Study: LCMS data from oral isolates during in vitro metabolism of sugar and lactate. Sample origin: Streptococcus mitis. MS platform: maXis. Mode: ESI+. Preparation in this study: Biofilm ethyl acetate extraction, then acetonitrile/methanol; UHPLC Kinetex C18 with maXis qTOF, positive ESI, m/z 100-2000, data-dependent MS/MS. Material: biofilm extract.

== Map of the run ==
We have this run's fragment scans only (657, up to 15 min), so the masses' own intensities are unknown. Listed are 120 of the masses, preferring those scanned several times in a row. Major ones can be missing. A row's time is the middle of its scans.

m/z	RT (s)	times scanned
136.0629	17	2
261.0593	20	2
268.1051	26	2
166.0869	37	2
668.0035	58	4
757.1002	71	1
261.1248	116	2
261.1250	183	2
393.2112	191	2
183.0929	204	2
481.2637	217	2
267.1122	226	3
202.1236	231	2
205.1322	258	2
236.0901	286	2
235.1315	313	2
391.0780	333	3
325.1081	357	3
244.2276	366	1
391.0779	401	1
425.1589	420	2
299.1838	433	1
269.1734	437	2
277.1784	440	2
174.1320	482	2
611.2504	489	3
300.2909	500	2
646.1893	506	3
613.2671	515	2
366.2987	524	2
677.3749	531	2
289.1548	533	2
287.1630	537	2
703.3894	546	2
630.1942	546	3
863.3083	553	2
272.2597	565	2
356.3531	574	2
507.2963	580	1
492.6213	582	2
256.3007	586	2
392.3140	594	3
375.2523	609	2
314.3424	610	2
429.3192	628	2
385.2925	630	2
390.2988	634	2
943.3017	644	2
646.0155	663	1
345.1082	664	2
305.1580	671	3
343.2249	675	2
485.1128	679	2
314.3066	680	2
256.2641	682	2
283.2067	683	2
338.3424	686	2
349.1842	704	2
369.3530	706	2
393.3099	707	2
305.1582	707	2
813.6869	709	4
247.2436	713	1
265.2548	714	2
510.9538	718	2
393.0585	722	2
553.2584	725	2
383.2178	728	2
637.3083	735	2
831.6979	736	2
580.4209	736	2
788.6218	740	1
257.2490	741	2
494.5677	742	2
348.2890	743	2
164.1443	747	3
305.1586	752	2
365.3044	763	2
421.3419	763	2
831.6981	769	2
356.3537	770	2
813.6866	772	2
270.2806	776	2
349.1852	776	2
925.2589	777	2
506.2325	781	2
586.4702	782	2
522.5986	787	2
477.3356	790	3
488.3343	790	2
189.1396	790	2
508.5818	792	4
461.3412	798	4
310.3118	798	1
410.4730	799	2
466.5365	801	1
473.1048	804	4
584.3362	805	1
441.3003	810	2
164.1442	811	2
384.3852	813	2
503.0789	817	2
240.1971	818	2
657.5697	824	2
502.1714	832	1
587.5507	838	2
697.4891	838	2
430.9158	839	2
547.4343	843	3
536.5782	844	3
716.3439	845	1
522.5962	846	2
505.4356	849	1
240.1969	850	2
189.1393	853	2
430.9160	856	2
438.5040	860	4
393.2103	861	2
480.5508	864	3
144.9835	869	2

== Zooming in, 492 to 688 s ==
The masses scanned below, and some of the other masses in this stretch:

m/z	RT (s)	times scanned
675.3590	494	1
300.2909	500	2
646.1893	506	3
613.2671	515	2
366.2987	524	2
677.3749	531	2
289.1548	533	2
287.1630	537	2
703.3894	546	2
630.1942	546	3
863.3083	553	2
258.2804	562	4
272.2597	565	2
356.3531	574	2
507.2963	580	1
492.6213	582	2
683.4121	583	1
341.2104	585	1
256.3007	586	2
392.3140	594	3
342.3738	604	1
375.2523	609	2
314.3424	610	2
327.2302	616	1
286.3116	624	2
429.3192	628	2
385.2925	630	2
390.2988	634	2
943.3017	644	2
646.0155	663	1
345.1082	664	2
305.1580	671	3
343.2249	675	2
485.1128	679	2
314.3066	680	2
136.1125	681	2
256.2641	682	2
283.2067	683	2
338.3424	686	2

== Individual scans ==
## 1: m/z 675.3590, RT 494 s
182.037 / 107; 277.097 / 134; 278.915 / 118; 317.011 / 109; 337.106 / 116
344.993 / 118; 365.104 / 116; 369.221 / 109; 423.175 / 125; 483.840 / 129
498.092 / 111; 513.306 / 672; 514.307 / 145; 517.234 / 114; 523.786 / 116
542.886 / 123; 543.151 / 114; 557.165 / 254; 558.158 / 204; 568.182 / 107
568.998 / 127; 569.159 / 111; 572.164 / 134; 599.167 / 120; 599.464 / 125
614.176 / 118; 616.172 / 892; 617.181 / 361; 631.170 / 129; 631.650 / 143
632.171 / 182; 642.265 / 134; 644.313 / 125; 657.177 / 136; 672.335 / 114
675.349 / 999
Neutral losses: CH5N to 644.313, C6H10O5 to 513.306. Formula: undetermined. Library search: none.

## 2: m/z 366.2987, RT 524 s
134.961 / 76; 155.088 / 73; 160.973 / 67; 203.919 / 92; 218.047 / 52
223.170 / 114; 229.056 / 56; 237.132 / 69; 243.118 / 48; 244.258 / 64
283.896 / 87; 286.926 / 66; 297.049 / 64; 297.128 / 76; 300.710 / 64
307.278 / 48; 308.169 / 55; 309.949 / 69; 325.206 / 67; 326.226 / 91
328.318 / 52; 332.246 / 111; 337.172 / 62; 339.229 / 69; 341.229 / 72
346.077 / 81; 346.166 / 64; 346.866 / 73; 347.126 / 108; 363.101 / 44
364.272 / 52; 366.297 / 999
Ion formula C20H41NNaO3+; adduct and structure open. This ion alone may not settle the call.

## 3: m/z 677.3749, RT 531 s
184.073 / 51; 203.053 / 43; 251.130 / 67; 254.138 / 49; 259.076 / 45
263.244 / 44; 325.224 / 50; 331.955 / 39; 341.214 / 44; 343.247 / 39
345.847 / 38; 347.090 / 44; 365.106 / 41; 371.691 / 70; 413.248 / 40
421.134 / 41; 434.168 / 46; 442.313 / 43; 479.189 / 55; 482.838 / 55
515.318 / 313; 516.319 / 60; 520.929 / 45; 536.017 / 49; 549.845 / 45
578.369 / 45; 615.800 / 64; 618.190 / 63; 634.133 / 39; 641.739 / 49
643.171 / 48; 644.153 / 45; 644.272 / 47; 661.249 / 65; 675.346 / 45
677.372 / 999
Neutral losses: C6H10O5 to 515.318. Formula: undetermined. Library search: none.

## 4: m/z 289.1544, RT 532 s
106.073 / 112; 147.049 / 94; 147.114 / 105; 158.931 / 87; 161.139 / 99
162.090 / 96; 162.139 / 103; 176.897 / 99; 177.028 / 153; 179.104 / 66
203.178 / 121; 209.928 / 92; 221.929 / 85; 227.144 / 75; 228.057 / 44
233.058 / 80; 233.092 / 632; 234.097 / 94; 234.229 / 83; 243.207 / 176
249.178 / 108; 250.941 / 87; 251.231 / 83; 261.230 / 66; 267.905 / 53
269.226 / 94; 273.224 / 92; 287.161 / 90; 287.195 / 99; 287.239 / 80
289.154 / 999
Tentative composition C12H27NaO4P+.

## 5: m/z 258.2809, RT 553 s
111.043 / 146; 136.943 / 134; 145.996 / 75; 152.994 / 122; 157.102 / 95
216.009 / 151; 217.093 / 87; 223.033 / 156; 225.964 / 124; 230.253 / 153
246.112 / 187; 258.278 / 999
Tentative composition C16H36NO+. This scan alone may not settle the call. Much of the strong signal is not assigned to this ion.

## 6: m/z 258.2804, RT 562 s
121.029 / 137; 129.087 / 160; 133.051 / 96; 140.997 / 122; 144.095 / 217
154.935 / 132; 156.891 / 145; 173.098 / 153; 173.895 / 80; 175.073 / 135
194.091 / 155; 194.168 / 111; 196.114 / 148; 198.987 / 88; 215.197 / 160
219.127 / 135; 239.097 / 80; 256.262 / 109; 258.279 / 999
Tentative composition C16H36NO+. This scan alone may not settle the call. Much of the strong signal is not assigned to this ion.

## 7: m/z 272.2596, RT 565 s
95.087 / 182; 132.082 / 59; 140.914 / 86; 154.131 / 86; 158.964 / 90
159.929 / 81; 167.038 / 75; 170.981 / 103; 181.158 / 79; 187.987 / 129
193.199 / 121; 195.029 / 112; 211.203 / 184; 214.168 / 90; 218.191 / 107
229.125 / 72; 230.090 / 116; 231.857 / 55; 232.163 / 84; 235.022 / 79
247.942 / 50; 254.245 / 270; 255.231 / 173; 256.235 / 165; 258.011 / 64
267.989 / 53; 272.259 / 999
Ion formula C16H34NO2+; adduct and structure open.

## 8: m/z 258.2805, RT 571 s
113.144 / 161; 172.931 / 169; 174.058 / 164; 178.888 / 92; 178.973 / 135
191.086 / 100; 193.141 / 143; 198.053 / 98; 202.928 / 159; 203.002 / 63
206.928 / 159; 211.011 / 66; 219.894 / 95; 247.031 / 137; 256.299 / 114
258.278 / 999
Tentative composition C16H36NO+. This scan alone may not settle the call. Much of the strong signal is not assigned to this ion.

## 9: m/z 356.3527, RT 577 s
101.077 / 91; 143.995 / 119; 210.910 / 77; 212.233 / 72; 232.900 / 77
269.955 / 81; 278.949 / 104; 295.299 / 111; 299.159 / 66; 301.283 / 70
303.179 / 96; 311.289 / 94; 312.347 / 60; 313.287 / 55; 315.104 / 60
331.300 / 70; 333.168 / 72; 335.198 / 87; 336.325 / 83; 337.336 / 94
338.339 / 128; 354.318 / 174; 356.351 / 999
Tentative composition C22H46NO2+. This scan alone may not settle the call.

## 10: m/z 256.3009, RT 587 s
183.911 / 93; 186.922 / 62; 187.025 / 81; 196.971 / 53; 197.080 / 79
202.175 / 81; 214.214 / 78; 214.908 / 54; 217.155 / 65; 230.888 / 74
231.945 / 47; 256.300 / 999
Tentative composition C17H38N+.

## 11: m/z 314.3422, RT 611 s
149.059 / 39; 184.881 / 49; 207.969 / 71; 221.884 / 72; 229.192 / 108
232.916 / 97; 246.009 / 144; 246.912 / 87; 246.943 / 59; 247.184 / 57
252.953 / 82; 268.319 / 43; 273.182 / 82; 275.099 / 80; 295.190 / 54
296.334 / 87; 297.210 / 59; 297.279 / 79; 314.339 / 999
Tentative composition C20H44NO+. This scan alone may not settle the call.

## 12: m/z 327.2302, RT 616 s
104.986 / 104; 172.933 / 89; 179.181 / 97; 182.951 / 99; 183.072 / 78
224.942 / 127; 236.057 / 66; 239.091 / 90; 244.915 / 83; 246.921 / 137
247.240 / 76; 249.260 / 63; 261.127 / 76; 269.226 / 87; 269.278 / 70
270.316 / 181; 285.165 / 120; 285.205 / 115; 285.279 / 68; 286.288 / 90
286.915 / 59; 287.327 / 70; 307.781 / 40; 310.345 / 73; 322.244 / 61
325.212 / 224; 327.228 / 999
Tentative composition C20H32NaO2+. This ion alone may not settle the call.

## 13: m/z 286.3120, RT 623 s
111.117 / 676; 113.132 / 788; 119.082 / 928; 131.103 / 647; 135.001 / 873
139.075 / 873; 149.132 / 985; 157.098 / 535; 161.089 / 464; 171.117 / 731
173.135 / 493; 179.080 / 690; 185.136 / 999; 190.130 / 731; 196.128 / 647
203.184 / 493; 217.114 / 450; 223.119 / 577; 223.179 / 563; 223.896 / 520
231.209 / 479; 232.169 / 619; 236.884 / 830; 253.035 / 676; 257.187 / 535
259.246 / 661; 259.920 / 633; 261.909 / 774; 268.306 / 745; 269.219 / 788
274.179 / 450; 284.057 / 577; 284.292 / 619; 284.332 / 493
Tentative composition C18H40NO+. This scan alone may not settle the call.

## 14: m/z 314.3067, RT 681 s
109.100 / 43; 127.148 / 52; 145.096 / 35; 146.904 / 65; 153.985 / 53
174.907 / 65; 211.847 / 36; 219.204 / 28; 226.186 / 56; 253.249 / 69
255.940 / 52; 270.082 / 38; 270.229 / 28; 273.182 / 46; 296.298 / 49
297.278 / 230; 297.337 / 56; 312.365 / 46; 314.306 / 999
Tentative composition C19H40NO2+.

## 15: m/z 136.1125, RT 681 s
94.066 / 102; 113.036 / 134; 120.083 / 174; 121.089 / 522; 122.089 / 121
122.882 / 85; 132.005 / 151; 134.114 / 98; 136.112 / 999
Ion formula C9H14N+; adduct and structure open.

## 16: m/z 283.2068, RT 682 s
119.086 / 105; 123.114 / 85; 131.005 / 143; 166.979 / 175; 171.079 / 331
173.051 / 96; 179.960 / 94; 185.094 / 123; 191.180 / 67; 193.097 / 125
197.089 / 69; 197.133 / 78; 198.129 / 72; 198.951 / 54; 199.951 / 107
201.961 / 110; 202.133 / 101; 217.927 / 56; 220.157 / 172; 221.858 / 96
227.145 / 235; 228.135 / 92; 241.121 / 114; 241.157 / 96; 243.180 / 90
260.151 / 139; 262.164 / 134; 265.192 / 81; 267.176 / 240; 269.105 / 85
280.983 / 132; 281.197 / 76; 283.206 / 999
Tentative composition C20H27O+.

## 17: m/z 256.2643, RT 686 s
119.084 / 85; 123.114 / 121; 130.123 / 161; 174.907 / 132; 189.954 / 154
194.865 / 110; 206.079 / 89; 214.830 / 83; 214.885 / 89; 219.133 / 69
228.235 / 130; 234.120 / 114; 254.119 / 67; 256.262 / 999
Tentative composition C16H34NO+. This scan alone may not settle the call.

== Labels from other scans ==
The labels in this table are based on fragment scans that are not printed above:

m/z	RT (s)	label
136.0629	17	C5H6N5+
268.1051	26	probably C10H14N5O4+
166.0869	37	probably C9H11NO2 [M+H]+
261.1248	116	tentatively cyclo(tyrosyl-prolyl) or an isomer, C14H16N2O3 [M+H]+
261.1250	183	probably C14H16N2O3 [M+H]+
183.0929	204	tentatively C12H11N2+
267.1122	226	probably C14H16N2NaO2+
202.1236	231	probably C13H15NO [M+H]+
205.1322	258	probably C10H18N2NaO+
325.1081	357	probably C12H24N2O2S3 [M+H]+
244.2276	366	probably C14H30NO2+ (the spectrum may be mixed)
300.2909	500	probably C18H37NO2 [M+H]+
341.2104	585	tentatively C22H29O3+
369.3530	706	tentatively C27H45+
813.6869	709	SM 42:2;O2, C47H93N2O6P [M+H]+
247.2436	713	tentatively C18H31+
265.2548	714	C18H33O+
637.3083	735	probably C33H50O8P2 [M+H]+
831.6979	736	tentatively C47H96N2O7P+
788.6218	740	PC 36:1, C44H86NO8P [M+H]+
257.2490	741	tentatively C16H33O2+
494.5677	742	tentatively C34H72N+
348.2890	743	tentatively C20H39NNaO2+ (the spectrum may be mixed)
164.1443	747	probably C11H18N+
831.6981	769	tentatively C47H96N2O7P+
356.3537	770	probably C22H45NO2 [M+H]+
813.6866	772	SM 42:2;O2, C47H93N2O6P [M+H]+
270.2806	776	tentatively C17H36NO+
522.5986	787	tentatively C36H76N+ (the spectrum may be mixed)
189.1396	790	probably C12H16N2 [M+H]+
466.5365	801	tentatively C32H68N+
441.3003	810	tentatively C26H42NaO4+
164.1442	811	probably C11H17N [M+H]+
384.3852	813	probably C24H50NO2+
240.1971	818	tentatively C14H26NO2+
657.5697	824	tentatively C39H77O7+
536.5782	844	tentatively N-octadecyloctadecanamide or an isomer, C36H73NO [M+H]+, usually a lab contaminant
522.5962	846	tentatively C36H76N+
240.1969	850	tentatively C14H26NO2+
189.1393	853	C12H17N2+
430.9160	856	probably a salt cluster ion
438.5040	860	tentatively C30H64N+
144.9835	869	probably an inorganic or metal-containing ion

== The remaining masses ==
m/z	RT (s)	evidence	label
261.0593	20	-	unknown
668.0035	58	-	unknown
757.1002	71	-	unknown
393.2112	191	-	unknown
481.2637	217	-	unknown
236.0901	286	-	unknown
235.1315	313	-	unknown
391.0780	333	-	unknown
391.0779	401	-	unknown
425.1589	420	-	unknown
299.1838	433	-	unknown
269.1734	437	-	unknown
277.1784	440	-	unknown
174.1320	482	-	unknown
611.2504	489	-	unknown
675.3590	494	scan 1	unknown
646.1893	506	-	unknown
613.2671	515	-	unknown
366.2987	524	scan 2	probably C20H41NNaO3+
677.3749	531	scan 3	unknown
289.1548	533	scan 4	tentatively C12H27NaO4P+
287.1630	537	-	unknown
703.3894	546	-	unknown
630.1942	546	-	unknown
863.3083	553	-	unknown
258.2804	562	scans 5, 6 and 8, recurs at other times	tentatively C16H36NO+ (the spectrum may be mixed) (perhaps background, or a peak's tail)
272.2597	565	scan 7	probably C16H34NO2+
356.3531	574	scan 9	tentatively C22H46NO2+
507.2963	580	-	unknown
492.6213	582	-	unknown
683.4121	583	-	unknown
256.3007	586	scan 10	tentatively C17H38N+
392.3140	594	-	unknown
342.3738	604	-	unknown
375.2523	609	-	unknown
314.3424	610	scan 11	tentatively C20H44NO+
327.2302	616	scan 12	tentatively C20H32NaO2+
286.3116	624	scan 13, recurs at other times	tentatively C18H40NO+ (perhaps background, or a peak's tail)
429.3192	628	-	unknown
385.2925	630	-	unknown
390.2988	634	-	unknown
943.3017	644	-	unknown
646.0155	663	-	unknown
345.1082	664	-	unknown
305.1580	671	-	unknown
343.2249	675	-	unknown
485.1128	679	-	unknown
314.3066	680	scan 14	tentatively C19H40NO2+
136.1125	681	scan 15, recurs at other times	probably C9H14N+ (perhaps background, or a peak's tail)
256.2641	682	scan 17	tentatively C16H34NO+
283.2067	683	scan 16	tentatively C20H27O+
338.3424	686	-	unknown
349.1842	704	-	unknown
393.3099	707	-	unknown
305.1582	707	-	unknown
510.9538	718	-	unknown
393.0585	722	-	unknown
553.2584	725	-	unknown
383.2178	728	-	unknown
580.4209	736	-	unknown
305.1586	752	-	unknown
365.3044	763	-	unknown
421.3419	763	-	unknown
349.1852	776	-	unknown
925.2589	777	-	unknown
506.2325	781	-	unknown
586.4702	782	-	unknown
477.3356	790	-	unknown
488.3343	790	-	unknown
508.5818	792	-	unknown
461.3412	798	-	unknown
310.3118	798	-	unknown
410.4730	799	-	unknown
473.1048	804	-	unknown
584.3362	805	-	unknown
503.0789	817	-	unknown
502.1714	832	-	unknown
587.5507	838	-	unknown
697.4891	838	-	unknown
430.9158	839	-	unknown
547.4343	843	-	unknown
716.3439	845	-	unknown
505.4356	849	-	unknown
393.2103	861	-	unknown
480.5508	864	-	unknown